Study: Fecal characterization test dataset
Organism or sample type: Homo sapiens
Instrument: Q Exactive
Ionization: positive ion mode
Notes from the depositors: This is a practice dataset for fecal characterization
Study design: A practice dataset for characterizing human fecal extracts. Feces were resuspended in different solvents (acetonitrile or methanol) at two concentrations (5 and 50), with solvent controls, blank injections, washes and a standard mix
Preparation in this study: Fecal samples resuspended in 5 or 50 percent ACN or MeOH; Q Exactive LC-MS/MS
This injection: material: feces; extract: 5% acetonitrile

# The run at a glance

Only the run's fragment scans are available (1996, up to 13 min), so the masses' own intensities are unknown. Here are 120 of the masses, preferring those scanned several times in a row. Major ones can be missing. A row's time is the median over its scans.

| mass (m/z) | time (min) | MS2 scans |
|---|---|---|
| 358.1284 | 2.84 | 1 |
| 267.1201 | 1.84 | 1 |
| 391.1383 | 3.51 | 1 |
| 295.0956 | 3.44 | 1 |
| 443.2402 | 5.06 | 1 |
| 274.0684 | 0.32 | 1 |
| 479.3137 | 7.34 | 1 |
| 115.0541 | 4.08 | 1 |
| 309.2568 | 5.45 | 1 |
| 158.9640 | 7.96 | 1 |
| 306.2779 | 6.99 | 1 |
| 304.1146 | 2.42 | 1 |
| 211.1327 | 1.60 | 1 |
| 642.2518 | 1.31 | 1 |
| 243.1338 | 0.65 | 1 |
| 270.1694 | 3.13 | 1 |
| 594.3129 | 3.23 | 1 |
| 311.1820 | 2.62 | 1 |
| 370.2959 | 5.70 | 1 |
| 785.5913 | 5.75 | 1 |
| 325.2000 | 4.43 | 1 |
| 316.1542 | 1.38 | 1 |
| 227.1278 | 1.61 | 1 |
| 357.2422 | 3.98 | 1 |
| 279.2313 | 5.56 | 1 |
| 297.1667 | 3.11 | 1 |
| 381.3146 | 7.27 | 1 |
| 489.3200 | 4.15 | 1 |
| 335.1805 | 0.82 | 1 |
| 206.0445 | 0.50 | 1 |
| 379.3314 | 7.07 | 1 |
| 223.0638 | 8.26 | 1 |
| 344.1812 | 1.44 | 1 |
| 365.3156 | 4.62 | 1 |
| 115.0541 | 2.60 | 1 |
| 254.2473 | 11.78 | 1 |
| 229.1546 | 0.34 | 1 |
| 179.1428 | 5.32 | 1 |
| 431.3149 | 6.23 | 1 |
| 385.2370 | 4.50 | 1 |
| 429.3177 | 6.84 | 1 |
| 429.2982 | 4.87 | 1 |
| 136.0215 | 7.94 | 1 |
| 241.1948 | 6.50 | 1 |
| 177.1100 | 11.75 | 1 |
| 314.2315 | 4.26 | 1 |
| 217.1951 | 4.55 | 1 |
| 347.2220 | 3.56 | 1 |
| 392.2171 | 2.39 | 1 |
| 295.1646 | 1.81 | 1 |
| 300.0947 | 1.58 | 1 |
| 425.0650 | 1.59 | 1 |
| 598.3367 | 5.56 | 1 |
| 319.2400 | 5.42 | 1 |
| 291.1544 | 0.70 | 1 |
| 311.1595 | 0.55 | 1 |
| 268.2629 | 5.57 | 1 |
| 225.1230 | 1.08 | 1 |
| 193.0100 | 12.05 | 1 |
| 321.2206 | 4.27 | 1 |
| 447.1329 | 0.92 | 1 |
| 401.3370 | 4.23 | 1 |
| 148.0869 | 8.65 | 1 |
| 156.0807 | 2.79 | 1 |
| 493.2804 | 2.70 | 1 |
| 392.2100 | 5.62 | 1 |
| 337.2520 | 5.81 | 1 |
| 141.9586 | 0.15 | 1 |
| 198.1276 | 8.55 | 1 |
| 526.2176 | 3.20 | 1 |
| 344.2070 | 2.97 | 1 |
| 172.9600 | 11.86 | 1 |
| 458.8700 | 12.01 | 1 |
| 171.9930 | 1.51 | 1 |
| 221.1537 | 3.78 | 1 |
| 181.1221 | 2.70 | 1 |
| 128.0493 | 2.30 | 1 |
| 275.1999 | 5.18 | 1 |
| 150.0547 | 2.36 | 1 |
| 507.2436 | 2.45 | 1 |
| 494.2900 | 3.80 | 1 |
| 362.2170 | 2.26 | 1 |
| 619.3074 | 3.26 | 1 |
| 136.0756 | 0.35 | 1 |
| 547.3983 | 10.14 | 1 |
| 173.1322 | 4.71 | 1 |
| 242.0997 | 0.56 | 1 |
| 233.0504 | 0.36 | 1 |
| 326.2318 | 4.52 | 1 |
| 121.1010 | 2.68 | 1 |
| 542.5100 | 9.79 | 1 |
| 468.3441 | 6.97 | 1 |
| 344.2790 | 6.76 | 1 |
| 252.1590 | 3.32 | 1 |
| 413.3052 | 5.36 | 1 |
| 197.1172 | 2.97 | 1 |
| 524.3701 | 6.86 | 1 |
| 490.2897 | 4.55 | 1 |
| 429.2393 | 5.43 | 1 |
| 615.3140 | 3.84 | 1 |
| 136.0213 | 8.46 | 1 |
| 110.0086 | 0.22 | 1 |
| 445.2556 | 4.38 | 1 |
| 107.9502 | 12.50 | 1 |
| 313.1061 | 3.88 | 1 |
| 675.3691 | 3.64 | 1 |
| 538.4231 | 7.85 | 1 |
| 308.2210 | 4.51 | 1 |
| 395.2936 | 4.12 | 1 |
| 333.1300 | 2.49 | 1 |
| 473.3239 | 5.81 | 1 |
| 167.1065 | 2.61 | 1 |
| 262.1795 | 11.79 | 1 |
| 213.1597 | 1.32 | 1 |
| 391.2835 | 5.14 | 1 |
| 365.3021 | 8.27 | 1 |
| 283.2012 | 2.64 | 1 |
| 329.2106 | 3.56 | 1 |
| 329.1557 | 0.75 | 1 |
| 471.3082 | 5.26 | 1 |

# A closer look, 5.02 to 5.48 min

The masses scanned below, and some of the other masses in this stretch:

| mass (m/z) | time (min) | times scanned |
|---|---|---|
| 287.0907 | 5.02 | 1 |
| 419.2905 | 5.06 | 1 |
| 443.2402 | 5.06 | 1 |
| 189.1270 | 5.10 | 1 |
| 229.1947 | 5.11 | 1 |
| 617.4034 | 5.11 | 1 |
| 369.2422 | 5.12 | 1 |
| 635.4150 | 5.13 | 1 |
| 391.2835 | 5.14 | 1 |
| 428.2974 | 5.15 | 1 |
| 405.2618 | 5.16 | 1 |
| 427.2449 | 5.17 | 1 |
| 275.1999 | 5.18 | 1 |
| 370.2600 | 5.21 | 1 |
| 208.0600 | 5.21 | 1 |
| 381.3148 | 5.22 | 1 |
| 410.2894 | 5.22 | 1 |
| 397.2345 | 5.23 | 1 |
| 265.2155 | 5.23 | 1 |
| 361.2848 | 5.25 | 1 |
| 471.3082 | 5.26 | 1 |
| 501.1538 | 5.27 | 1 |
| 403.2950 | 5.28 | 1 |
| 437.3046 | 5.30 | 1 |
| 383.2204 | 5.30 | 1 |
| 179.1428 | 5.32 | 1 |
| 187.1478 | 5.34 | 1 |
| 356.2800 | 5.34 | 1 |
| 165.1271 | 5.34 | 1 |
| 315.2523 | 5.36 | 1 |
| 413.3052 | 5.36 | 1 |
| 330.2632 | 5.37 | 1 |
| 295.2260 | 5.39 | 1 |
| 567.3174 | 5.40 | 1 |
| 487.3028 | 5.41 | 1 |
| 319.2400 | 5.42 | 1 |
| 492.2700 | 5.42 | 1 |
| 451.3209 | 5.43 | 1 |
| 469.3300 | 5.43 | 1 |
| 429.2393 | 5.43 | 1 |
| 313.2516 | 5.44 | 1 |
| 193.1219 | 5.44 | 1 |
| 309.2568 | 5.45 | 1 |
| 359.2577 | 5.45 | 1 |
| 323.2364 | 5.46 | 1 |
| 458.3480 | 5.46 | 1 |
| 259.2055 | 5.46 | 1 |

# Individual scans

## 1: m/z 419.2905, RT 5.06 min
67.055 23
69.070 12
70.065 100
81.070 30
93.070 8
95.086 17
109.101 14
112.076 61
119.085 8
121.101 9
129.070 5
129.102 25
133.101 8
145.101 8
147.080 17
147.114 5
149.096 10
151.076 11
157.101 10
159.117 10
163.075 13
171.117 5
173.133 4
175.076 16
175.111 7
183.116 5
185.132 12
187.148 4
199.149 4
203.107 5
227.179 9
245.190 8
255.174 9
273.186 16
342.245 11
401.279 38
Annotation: Level 4: C24H39N2O4+.
Peaks: 401.279 C24H37N2O3+ (H2O lost); 273.186 C18H25O2+ (C6H14N2O2 lost); 255.174 C18H23O+ (C6H16N2O3 lost); 245.190 C17H25O+ (C7H14N2O3 lost); 227.179 C17H23+ (C7H16N2O4 lost); 203.107 C13H15O2+; 199.149 C15H19+; 187.148 C14H19+; 185.132 C14H17+; 183.116 C14H15+; 175.111 C12H15O+; 175.076 C11H11O2+; 173.133 C13H17+; 171.117 C13H15+; 163.075 C10H11O2+; 159.117 C12H15+; 157.101 C12H13+; 151.076 C9H11O2+; 149.096 C10H13O+; 147.080 C10H11O+; 145.101 C11H13+; 133.101 C10H13+; 129.102 C6H13N2O+; 129.070 C10H9+; 121.101 C9H13+; 119.085 C9H11+; 112.076 C6H10NO+; 109.101 C8H13+; 95.086 C7H11+; 93.070 C7H9+; 81.070 C6H9+; 70.065 C4H8N+; 69.070 C5H9+; 67.055 C5H7+

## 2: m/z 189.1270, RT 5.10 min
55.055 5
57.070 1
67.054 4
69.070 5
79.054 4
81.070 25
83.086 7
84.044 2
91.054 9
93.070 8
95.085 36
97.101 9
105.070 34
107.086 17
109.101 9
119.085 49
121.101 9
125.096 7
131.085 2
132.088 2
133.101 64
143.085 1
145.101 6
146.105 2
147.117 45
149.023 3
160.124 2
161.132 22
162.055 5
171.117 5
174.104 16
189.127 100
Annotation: Ion formula C13H17O+; adduct and structure open. (p = 1.00).
Peaks: 189.127 C13H17O+ precursor; 174.104 C12H14O+•; 171.117 C13H15+ (H2O lost); 161.132 C12H17+ (CO lost); 147.117 C11H15+ (C2H2O lost); 145.101 C11H13+ (C2H4O lost); 133.101 C10H13+ (C3H4O lost); 125.096 C8H13O+ (C5H4 lost); 121.101 C9H13+ (C4H4O lost); 119.085 C9H11+ (C4H6O lost); 109.101 C8H13+ (C5H4O lost); 107.086 C8H11+ (C5H6O lost); 105.070 C8H9+ (C5H8O lost); 97.101 C7H13+ (C6H4O lost); 95.085 C7H11+ (C6H6O lost); 93.070 C7H9+ (C6H8O lost); 91.054 C7H7+ (C6H10O lost); 83.086 C6H11+ (C7H6O lost); 81.070 C6H9+ (C7H8O lost); 79.054 C6H7+ (C7H10O lost); 69.070 C5H9+ (C8H8O lost); 67.054 C5H7+ (C8H10O lost); 55.055 C4H7+ (C9H10O lost)

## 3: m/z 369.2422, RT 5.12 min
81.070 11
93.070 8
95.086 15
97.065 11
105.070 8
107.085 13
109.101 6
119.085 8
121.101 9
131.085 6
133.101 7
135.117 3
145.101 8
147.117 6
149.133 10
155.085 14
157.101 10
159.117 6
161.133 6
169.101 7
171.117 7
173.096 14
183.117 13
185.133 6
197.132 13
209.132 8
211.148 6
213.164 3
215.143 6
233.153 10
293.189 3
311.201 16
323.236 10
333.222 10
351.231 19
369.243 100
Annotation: Ion formula C24H33O3+; adduct and structure open. (p = 0.99).
Peaks: 369.243 C24H33O3+ precursor; 351.231 C24H31O2+ (H2O lost); 333.222 C24H29O+ (2 H2O lost); 323.236 C23H31O+ (CH2O2 lost); 311.201 C21H27O2+ (C3H6O lost); 293.189 C21H25O+ (C3H8O2 lost); 233.153 C15H21O2+ (C9H12O lost); 215.143 C15H19O+ (C9H14O2 lost); 213.164 C16H21+ (C8H12O3 lost); 211.148 C16H19+ (C8H14O3 lost); 209.132 C16H17+ (C8H16O3 lost); 197.132 C15H17+ (C9H16O3 lost); 185.133 C14H17+ (C10H16O3 lost); 183.117 C14H15+ (C10H18O3 lost); 173.096 C12H13O+ (C12H20O2 lost); 171.117 C13H15+ (C11H18O3 lost); 169.101 C13H13+; 161.133 C12H17+; 159.117 C12H15+; 157.101 C12H13+; 155.085 C12H11+; 149.133 C11H17+; 147.117 C11H15+; 145.101 C11H13+; 135.117 C10H15+; 133.101 C10H13+; 131.085 C10H11+; 121.101 C9H13+; 119.085 C9H11+; 109.101 C8H13+; 107.085 C8H11+; 105.070 C8H9+; 97.065 C6H9O+; 95.086 C7H11+; 93.070 C7H9+; 81.070 C6H9+

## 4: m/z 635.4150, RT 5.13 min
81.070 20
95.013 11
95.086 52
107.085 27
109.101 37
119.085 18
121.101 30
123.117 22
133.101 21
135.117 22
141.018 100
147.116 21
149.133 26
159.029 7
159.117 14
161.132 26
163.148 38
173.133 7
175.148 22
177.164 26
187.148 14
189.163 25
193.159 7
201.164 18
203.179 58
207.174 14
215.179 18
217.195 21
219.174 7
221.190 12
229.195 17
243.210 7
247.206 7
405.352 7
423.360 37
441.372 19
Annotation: C36H59O9+; most likely C36H58O9 as [M+H]+. No structure assigned. (p = 0.89).
Ranked candidates for C36H58O9 [M+H]+: soyasapogenol B 3-O-beta-glucuronide, CC1(C)CC(O)C2(C)CCC3(C)C(=CCC4C5(C)CCC(OC6OC(C(=O)O)C(O)C(O)C6O)C(C)(CO)C5CCC43C)C2C1: 0.17; not listed: 0.83
Peaks: 441.372 C30H49O2+ (C6H10O7 lost); 405.352 C30H45+; 247.206 C17H27O+; 243.210 C18H27+; 229.195 C17H25+; 221.190 C15H25O+; 219.174 C15H23O+; 217.195 C16H25+; 215.179 C16H23+; 207.174 C14H23O+; 203.179 C15H23+; 201.164 C15H21+; 193.159 C13H21O+; 189.163 C14H21+; 187.148 C14H19+; 177.164 C13H21+; 175.148 C13H19+; 173.133 C13H17+; 163.148 C12H19+; 161.132 C12H17+; 159.117 C12H15+; 159.029 C6H7O5+; 149.133 C11H17+; 147.116 C11H15+; 141.018 C6H5O4+; 135.117 C10H15+; 133.101 C10H13+; 123.117 C9H15+; 121.101 C9H13+; 119.085 C9H11+; 109.101 C8H13+; 107.085 C8H11+; 95.086 C7H11+; 95.013 C5H3O2+; 81.070 C6H9+

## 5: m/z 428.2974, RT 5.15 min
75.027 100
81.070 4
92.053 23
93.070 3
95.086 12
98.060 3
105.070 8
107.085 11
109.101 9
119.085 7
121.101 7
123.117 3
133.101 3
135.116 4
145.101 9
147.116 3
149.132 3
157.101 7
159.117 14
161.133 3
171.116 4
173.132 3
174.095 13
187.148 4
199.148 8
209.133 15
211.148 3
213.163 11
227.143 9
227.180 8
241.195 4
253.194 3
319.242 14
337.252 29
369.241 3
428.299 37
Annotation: Ion formula probably C27H42NOS+. (p = 0.51).
Peaks: 428.299 C27H42NOS+ precursor; 337.252 C24H33O+ (C3H9NS lost); 319.242 C24H31+; 227.180 C17H23+; 227.143 C16H19O+; 213.163 C16H21+; 209.133 C16H17+; 199.148 C15H19+; 174.095 C8H16NOS+; 159.117 C12H15+; 157.101 C12H13+; 145.101 C11H13+; 135.116 C10H15+; 121.101 C9H13+; 119.085 C9H11+; 109.101 C8H13+; 107.085 C8H11+; 105.070 C8H9+; 95.086 C7H11+; 92.053 C3H10NS+; 81.070 C6H9+; 75.027 C3H7S+

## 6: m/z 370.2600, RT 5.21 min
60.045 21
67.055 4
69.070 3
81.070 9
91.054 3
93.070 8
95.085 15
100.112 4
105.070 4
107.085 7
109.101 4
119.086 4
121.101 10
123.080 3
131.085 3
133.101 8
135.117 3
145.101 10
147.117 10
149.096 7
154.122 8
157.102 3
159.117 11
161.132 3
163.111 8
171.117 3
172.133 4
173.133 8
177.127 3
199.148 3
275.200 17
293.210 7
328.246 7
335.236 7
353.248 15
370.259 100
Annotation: Ion formula C20H36NO5+; adduct and structure open. (p = 0.99).
Peaks: 370.259 C20H36NO5+ precursor; 293.210 C18H29O3+ (C2H7NO2 lost); 275.200 C18H27O2+; 199.148 C15H19+; 177.127 C12H17O+ (C8H19NO4 lost); 173.133 C13H17+; 172.133 C9H18NO2+ (C11H18O3 lost); 171.117 C13H15+; 163.111 C11H15O+; 161.132 C12H17+; 159.117 C12H15+; 157.102 C12H13+; 154.122 C9H16NO+; 149.096 C10H13O+; 147.117 C11H15+; 145.101 C11H13+; 135.117 C10H15+; 133.101 C10H13+; 131.085 C10H11+; 123.080 C8H11O+; 121.101 C9H13+; 119.086 C9H11+; 109.101 C8H13+; 107.085 C8H11+; 105.070 C8H9+; 100.112 C6H14N+; 95.085 C7H11+; 93.070 C7H9+; 91.054 C7H7+; 81.070 C6H9+; 69.070 C5H9+; 67.055 C5H7+; 60.045 C2H6NO+

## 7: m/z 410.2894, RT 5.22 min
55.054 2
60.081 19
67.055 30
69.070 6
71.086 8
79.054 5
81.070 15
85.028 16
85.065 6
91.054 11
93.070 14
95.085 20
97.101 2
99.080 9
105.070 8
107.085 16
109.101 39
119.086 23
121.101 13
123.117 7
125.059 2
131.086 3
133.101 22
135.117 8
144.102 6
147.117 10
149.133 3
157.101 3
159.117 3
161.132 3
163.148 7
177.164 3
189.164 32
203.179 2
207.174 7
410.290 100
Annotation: Ion formula C23H40NO5+; adduct and structure open. (p = 0.98).
Peaks: 410.290 C23H40NO5+ precursor; 207.174 C14H23O+; 203.179 C15H23+; 189.164 C14H21+; 177.164 C13H21+; 163.148 C12H19+; 161.132 C12H17+; 159.117 C12H15+; 157.101 C12H13+; 149.133 C11H17+; 147.117 C11H15+; 144.102 C7H14NO2+; 135.117 C10H15+; 133.101 C10H13+; 131.086 C10H11+; 125.059 C7H9O2+; 123.117 C9H15+; 121.101 C9H13+; 119.086 C9H11+; 109.101 C8H13+; 107.085 C8H11+; 105.070 C8H9+; 99.080 C6H11O+; 97.101 C7H13+; 95.085 C7H11+; 93.070 C7H9+; 91.054 C7H7+; 85.065 C5H9O+; 85.028 C4H5O2+; 81.070 C6H9+; 79.054 C6H7+; 71.086 C5H11+; 69.070 C5H9+; 67.055 C5H7+; 60.081 C3H10N+; 55.054 C4H7+

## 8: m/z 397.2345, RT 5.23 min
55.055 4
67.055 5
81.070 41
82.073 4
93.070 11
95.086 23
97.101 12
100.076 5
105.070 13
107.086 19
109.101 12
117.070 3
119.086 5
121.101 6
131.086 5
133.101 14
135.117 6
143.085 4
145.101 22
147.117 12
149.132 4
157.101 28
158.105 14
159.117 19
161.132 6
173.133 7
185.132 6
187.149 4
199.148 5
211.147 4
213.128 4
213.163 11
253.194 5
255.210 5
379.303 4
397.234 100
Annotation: C23H34NaO4+; most likely C23H34O4 as [M+Na]+. No structure assigned. (p = 0.97). Likely class: Steroids and steroid derivatives.
Ranked candidates for C23H34O4 [M+Na]+: Androstenediol diacetate, CC(=O)OC1CCC2(C)C(=CCC3C2CCC2(C)C(OC(C)=O)CCC32)C1: 0.22; CC(=O)OC1CCC2C3CC(OC(C)=O)C45CC4CCC5(C)C3CCC12C: 0.04; 21-acetoxypregnenolone, CC(=O)OCC(=O)C1CCC2C3CC=C4CC(O)CCC4(C)C3CCC12C: 0.03; not listed: 0.71
Peaks: 397.234 C23H34NaO4+ precursor; 255.210 C19H27+ (C4H7NaO4 lost); 253.194 C19H25+ (C4H9NaO4 lost); 213.163 C16H21+ (C7H13NaO4 lost); 213.128 C15H17O+ (C8H17NaO3 lost); 211.147 C16H19+ (C7H15NaO4 lost); 199.148 C15H19+ (C8H15NaO4 lost); 187.149 C14H19+; 185.132 C14H17+; 173.133 C13H17+; 161.132 C12H17+; 159.117 C12H15+; 157.101 C12H13+; 149.132 C11H17+; 147.117 C11H15+; 145.101 C11H13+; 143.085 C11H11+; 135.117 C10H15+; 133.101 C10H13+; 131.086 C10H11+; 121.101 C9H13+; 119.086 C9H11+; 117.070 C9H9+; 109.101 C8H13+; 107.086 C8H11+; 105.070 C8H9+; 97.101 C7H13+; 95.086 C7H11+; 93.070 C7H9+; 81.070 C6H9+; 67.055 C5H7+; 55.055 C4H7+

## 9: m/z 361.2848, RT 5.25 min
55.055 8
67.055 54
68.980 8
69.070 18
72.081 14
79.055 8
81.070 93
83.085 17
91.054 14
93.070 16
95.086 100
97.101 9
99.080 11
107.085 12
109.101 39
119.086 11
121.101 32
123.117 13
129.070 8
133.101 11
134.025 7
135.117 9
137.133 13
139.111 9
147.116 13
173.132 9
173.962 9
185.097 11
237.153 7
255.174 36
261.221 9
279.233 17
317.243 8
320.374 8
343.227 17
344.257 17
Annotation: Ion formula probably C22H37N2O2+. (p = 0.52).
Peaks: 344.257 C22H34NO2+ (NH3 lost); 279.233 C18H31O2+ (C4H6N2 lost); 261.221 C18H29O+ (C4H8N2O lost); 185.097 C13H13O+; 173.132 C13H17+ (C9H20N2O2 lost); 147.116 C11H15+; 139.111 C9H15O+; 137.133 C10H17+; 135.117 C10H15+; 133.101 C10H13+; 129.070 C10H9+; 123.117 C9H15+; 121.101 C9H13+; 119.086 C9H11+; 109.101 C8H13+; 107.085 C8H11+; 99.080 C6H11O+; 97.101 C7H13+; 95.086 C7H11+; 93.070 C7H9+; 91.054 C7H7+; 83.085 C6H11+; 81.070 C6H9+; 79.055 C6H7+; 72.081 C4H10N+; 69.070 C5H9+; 67.055 C5H7+; 55.055 C4H7+

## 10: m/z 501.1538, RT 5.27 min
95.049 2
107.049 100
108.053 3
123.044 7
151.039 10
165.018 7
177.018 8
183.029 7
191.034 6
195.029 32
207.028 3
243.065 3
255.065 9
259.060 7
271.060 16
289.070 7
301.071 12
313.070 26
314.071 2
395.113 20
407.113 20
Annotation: C29H25O8+; most likely C29H24O8 as [M+H]+. No structure assigned. (p = 0.97). Likely class: Diarylheptanoids.
Ranked candidates for C29H24O8 [M+H]+: gericudranin D, O=C1c2c(O)c(Cc3ccc(O)cc3)c(O)c(Cc3ccc(O)cc3)c2OC(c2ccc(O)cc2)C1O: 0.13; not listed: 0.87
Peaks: 407.113 C23H19O7+ (C6H6O lost); 395.113 C22H19O7+ (C7H6O lost); 313.070 C17H13O6+ (C12H12O2 lost); 301.071 C16H13O6+; 289.070 C15H13O6+; 271.060 C15H11O5+; 259.060 C14H11O5+; 255.065 C15H11O4+; 195.029 C9H7O5+; 191.034 C10H7O4+; 183.029 C8H7O5+; 177.018 C9H5O4+; 165.018 C8H5O4+; 151.039 C8H7O3+; 123.044 C7H7O2+; 107.049 C7H7O+

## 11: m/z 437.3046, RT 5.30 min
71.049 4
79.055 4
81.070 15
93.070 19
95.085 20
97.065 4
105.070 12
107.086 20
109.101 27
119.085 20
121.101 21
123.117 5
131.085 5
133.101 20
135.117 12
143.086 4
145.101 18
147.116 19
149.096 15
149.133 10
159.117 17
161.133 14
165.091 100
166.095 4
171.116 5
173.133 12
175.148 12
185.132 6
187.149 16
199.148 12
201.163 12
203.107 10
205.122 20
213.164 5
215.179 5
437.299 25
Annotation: Ion formula C29H41O3+; adduct and structure open. (p = 0.99).
Peaks: 215.179 C16H23+; 213.164 C16H21+; 205.122 C13H17O2+; 203.107 C13H15O2+; 201.163 C15H21+; 199.148 C15H19+; 187.149 C14H19+; 185.132 C14H17+; 175.148 C13H19+; 173.133 C13H17+; 171.116 C13H15+; 165.091 C10H13O2+; 161.133 C12H17+; 159.117 C12H15+; 149.133 C11H17+; 149.096 C10H13O+; 147.116 C11H15+; 145.101 C11H13+; 135.117 C10H15+; 133.101 C10H13+; 131.085 C10H11+; 123.117 C9H15+; 121.101 C9H13+; 119.085 C9H11+; 109.101 C8H13+; 107.086 C8H11+; 105.070 C8H9+; 95.085 C7H11+; 93.070 C7H9+; 81.070 C6H9+; 71.049 C4H7O+

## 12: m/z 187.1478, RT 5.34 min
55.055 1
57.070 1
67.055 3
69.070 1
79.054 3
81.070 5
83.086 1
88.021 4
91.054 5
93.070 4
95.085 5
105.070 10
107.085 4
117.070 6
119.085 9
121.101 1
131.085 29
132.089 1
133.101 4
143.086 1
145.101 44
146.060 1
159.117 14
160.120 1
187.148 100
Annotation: Ion formula C14H19+; adduct and structure open. (p = 1.00).
Peaks: 187.148 C14H19+ precursor; 159.117 C12H15+ (C2H4 lost); 145.101 C11H13+ (C3H6 lost); 133.101 C10H13+ (C4H6 lost); 131.085 C10H11+ (C4H8 lost); 119.085 C9H11+ (C5H8 lost); 117.070 C9H9+ (C5H10 lost); 107.085 C8H11+ (C6H8 lost); 105.070 C8H9+ (C6H10 lost); 95.085 C7H11+ (C7H8 lost); 93.070 C7H9+ (C7H10 lost); 91.054 C7H7+ (C7H12 lost); 81.070 C6H9+ (C8H10 lost); 79.054 C6H7+ (C8H12 lost); 67.055 C5H7+ (C9H12 lost)

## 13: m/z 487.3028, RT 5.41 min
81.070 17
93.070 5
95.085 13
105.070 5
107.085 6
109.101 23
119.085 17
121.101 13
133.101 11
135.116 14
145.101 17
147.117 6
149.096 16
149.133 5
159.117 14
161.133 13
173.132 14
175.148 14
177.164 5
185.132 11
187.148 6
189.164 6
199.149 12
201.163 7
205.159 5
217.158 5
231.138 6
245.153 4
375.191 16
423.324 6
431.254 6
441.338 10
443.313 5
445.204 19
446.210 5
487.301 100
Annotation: C27H44NaO6+; most likely C27H44O6 as [M+Na]+. No structure assigned. This scan alone may not settle the call. (p = 0.88).
Peaks: 487.301 C27H44NaO6+ precursor; 443.313 C26H44NaO4+ (CO2 lost); 245.153 C16H21O2+; 231.138 C15H19O2+; 217.158 C15H21O+; 205.159 C14H21O+; 201.163 C15H21+; 199.149 C15H19+; 189.164 C14H21+; 187.148 C14H19+; 185.132 C14H17+; 177.164 C13H21+; 175.148 C13H19+; 173.132 C13H17+; 161.133 C12H17+; 159.117 C12H15+; 149.133 C11H17+; 149.096 C10H13O+; 147.117 C11H15+; 145.101 C11H13+; 135.116 C10H15+; 133.101 C10H13+; 121.101 C9H13+; 119.085 C9H11+; 109.101 C8H13+; 107.085 C8H11+; 105.070 C8H9+; 95.085 C7H11+; 93.070 C7H9+; 81.070 C6H9+

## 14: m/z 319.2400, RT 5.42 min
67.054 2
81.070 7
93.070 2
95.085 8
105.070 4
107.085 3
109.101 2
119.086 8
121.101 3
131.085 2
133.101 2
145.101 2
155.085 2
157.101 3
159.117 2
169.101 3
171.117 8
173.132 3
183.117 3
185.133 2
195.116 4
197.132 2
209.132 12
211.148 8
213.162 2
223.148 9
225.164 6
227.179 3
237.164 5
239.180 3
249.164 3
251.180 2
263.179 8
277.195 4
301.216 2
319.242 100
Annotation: Ion formula C24H31+; adduct and structure open. (p = 0.90).
Peaks: 319.242 C24H31+ precursor; 277.195 C21H25+ (C3H6 lost); 263.179 C20H23+ (C4H8 lost); 251.180 C19H23+ (C5H8 lost); 249.164 C19H21+ (C5H10 lost); 239.180 C18H23+ (C6H8 lost); 237.164 C18H21+ (C6H10 lost); 227.179 C17H23+ (C7H8 lost); 225.164 C17H21+ (C7H10 lost); 223.148 C17H19+ (C7H12 lost); 211.148 C16H19+ (C8H12 lost); 209.132 C16H17+ (C8H14 lost); 197.132 C15H17+ (C9H14 lost); 195.116 C15H15+ (C9H16 lost); 185.133 C14H17+ (C10H14 lost); 183.117 C14H15+ (C10H16 lost); 173.132 C13H17+ (C11H14 lost); 171.117 C13H15+ (C11H16 lost); 169.101 C13H13+ (C11H18 lost); 159.117 C12H15+ (C12H16 lost); 157.101 C12H13+ (C12H18 lost); 155.085 C12H11+ (C12H20 lost); 145.101 C11H13+ (C13H18 lost); 133.101 C10H13+ (C14H18 lost); 131.085 C10H11+ (C14H20 lost); 121.101 C9H13+ (C15H18 lost); 119.086 C9H11+; 109.101 C8H13+; 107.085 C8H11+; 105.070 C8H9+; 95.085 C7H11+; 93.070 C7H9+; 81.070 C6H9+; 67.054 C5H7+

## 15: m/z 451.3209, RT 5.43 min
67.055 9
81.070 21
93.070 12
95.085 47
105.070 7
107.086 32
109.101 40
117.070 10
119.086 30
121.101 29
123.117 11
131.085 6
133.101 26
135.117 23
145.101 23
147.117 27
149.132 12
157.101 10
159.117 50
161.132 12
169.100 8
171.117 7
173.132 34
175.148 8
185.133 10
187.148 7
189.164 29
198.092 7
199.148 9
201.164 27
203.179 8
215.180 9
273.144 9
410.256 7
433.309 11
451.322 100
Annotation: Ion formula C30H43O3+; adduct and structure open. (p = 1.00).
Peaks: 451.322 C30H43O3+ precursor; 433.309 C30H41O2+ (H2O lost); 215.180 C16H23+; 203.179 C15H23+; 201.164 C15H21+; 199.148 C15H19+; 189.164 C14H21+; 187.148 C14H19+; 185.133 C14H17+; 175.148 C13H19+; 173.132 C13H17+; 171.117 C13H15+; 169.100 C13H13+; 161.132 C12H17+; 159.117 C12H15+; 157.101 C12H13+; 149.132 C11H17+; 147.117 C11H15+; 145.101 C11H13+; 135.117 C10H15+; 133.101 C10H13+; 131.085 C10H11+; 123.117 C9H15+; 121.101 C9H13+; 119.086 C9H11+; 117.070 C9H9+; 109.101 C8H13+; 107.086 C8H11+; 105.070 C8H9+; 95.085 C7H11+; 93.070 C7H9+; 81.070 C6H9+; 67.055 C5H7+

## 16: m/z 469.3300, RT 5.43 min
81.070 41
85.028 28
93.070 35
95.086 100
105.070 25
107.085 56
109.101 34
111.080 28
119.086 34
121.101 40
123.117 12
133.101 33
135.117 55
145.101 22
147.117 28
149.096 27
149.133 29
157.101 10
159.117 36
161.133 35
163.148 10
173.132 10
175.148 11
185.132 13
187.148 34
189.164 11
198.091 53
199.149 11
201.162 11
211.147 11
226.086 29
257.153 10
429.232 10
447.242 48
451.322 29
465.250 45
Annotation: C30H45O4+; most likely C30H44O4 as [M+H]+. No structure assigned. (p = 0.70).
Ranked candidates for C30H44O4 [M+H]+: Ganoderic acid dm, CC(=CCCC(C)C1CCC2(C)C3=C(CCC12C)C1(C)CCC(=O)C(C)(C)C1CC3=O)C(=O)O: 0.09; C=C(C)C1CCC2C(=CC3C(=C)C(C(C)CCC=C(C)C(=O)O)CCC32C)C1(C)CCC(=O)O: 0.04; not listed: 0.87
Peaks: 451.322 C30H43O3+ (H2O lost); 257.153 C17H21O2+; 211.147 C16H19+; 199.149 C15H19+; 189.164 C14H21+; 187.148 C14H19+; 185.132 C14H17+; 175.148 C13H19+; 173.132 C13H17+; 163.148 C12H19+; 161.133 C12H17+; 159.117 C12H15+; 157.101 C12H13+; 149.133 C11H17+; 149.096 C10H13O+; 147.117 C11H15+; 145.101 C11H13+; 135.117 C10H15+; 133.101 C10H13+; 123.117 C9H15+; 121.101 C9H13+; 119.086 C9H11+; 111.080 C7H11O+; 109.101 C8H13+; 107.085 C8H11+; 105.070 C8H9+; 95.086 C7H11+; 93.070 C7H9+; 85.028 C4H5O2+; 81.070 C6H9+

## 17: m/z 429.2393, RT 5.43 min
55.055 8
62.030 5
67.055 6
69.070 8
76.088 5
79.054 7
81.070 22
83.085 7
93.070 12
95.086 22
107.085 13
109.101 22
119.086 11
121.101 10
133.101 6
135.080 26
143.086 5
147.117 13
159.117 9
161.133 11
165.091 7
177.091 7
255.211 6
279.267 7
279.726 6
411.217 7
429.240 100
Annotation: Ion formula probably C24H38KO4+. (p = 0.68).
Peaks: 429.240 C24H38KO4+ precursor; 279.267 C19H35O+ (C5H3KO3 lost); 255.211 C19H27+ (C5H11KO4 lost); 177.091 C11H13O2+; 165.091 C10H13O2+; 161.133 C12H17+; 159.117 C12H15+; 147.117 C11H15+; 143.086 C11H11+; 135.080 C9H11O+; 133.101 C10H13+; 121.101 C9H13+; 119.086 C9H11+; 109.101 C8H13+; 107.085 C8H11+; 95.086 C7H11+; 93.070 C7H9+; 83.085 C6H11+; 81.070 C6H9+; 79.054 C6H7+; 69.070 C5H9+; 67.055 C5H7+; 55.055 C4H7+

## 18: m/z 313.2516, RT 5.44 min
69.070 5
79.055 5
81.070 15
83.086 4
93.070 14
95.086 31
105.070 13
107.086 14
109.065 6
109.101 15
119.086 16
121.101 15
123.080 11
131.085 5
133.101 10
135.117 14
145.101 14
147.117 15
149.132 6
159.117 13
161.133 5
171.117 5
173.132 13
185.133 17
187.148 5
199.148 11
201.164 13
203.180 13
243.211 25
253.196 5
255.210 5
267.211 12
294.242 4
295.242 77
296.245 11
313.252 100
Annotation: Ion formula C22H33O+; adduct and structure open. (p = 1.00). Likely class: Steroids and steroid derivatives.
Peaks: 313.252 C22H33O+ precursor; 295.242 C22H31+ (H2O lost); 267.211 C20H27+ (C2H6O lost); 255.210 C19H27+ (C3H6O lost); 253.196 C19H25+ (C3H8O lost); 243.211 C18H27+ (C4H6O lost); 203.180 C15H23+ (C7H10O lost); 201.164 C15H21+ (C7H12O lost); 199.148 C15H19+ (C7H14O lost); 187.148 C14H19+ (C8H14O lost); 185.133 C14H17+ (C8H16O lost); 173.132 C13H17+ (C9H16O lost); 171.117 C13H15+ (C9H18O lost); 161.133 C12H17+ (C10H16O lost); 159.117 C12H15+ (C10H18O lost); 149.132 C11H17+ (C11H16O lost); 147.117 C11H15+ (C11H18O lost); 145.101 C11H13+ (C11H20O lost); 135.117 C10H15+ (C12H18O lost); 133.101 C10H13+ (C12H20O lost); 131.085 C10H11+ (C12H22O lost); 123.080 C8H11O+ (C14H22 lost); 121.101 C9H13+ (C13H20O lost); 119.086 C9H11+ (C13H22O lost); 109.101 C8H13+; 109.065 C7H9O+; 107.086 C8H11+; 105.070 C8H9+; 95.086 C7H11+; 93.070 C7H9+; 83.086 C6H11+; 81.070 C6H9+; 79.055 C6H7+; 69.070 C5H9+

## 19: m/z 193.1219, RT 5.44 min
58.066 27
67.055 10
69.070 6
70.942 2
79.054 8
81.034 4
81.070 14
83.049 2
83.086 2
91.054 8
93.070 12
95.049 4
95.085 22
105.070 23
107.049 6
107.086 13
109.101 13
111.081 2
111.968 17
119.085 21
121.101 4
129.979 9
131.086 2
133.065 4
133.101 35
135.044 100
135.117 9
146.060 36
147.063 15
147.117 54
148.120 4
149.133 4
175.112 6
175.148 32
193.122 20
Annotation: C12H17O2+; most likely C12H16O2 as [M+H]+. No structure assigned. (p = 0.90).
Ranked candidates for C12H16O2 [M+H]+: Senkyunolide A, CCCCC1OC(=O)C2=C1CCC=C2: 0.37; 5-methyl-2-oxatricyclo[6.3.1.04,12]dodec-7-en-3-one, CC1CC=C2CCCC3OC(=O)C1C23: 0.08; CCC1(C)C2OC(=O)C3C=CCCC321: 0.03; not listed: 0.52
Peaks: 193.122 C12H17O2+ precursor; 175.112 C12H15O+ (H2O lost); 147.117 C11H15+ (CH2O2 lost); 135.117 C10H15+ (C2H2O2 lost); 135.044 C8H7O2+ (C4H10 lost); 133.101 C10H13+ (C2H4O2 lost); 119.085 C9H11+ (C3H6O2 lost); 109.101 C8H13+ (C4H4O2 lost); 107.086 C8H11+ (C4H6O2 lost); 107.049 C7H7O+ (C5H10O lost); 105.070 C8H9+ (C4H8O2 lost); 95.085 C7H11+ (C5H6O2 lost); 93.070 C7H9+ (C5H8O2 lost); 91.054 C7H7+ (C5H10O2 lost); 81.070 C6H9+ (C6H8O2 lost); 79.054 C6H7+ (C6H10O2 lost); 69.070 C5H9+ (C7H8O2 lost); 67.055 C5H7+ (C7H10O2 lost)

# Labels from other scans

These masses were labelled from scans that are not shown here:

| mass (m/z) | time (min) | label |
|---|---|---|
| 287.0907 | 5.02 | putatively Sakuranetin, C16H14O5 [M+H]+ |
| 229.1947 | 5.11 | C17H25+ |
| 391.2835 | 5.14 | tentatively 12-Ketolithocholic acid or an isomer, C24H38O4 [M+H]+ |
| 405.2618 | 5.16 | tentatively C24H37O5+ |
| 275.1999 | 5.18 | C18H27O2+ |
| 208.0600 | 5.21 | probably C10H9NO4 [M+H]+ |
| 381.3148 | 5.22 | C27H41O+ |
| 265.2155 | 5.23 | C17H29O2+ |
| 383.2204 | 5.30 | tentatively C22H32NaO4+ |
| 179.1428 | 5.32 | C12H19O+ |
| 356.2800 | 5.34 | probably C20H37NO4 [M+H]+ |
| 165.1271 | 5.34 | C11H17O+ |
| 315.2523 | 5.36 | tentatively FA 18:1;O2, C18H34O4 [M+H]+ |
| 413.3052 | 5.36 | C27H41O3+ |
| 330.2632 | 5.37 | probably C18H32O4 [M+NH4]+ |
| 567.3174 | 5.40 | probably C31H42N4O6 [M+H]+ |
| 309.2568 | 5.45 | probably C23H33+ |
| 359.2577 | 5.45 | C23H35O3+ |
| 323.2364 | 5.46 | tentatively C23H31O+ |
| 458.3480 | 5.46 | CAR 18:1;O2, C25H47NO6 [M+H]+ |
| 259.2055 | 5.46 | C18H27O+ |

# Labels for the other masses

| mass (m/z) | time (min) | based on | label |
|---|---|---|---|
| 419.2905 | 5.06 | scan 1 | C24H39N2O4+ |
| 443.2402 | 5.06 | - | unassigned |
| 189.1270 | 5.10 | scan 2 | C13H17O+ |
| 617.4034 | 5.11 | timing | probably [M+H-H2O]+ of the molecule that gives 635.4150 (C36H58O9) |
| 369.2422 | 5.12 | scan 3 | C24H33O3+ |
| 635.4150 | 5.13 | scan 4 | probably C36H58O9 [M+H]+ |
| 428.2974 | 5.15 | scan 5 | tentatively C27H42NOS+ |
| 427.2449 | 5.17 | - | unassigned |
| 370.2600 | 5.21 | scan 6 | C20H36NO5+ |
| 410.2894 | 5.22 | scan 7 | C23H40NO5+ |
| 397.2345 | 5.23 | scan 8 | probably C23H34O4 [M+Na]+ |
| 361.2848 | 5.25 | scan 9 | tentatively C22H37N2O2+ |
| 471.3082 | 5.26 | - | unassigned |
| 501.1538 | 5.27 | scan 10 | probably C29H24O8 [M+H]+ |
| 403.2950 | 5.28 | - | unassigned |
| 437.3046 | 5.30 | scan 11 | C29H41O3+ |
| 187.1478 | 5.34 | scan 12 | C14H19+ |
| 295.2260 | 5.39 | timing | probably [M+H-H2O]+ of the molecule that gives 330.2632 (C18H32O4) |
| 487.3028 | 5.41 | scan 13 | probably C27H44O6 [M+Na]+ |
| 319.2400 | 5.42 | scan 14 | C24H31+ |
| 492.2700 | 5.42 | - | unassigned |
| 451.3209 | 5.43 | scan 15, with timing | probably [M+H-H2O]+ of the molecule that gives 469.3300 (C30H44O4) |
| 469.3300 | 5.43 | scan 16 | probably C30H44O4 [M+H]+ |
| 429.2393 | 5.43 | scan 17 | tentatively C24H38KO4+ |
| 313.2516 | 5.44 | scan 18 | C22H33O+ |
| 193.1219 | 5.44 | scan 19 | probably C12H16O2 [M+H]+ |

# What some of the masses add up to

- At 5.13 min, 2 masses probably come from one molecule, C36H58O9: 635.4150 [M+H]+ and 617.4034 [M+H-H2O]+.
- At 5.37 min, 2 masses probably come from one molecule, C18H32O4: 330.2632 [M+NH4]+ and 295.2260 [M+H-H2O]+.
- At 5.43 min, 2 masses probably come from one molecule, C30H44O4: 469.3300 [M+H]+ and 451.3209 [M+H-H2O]+.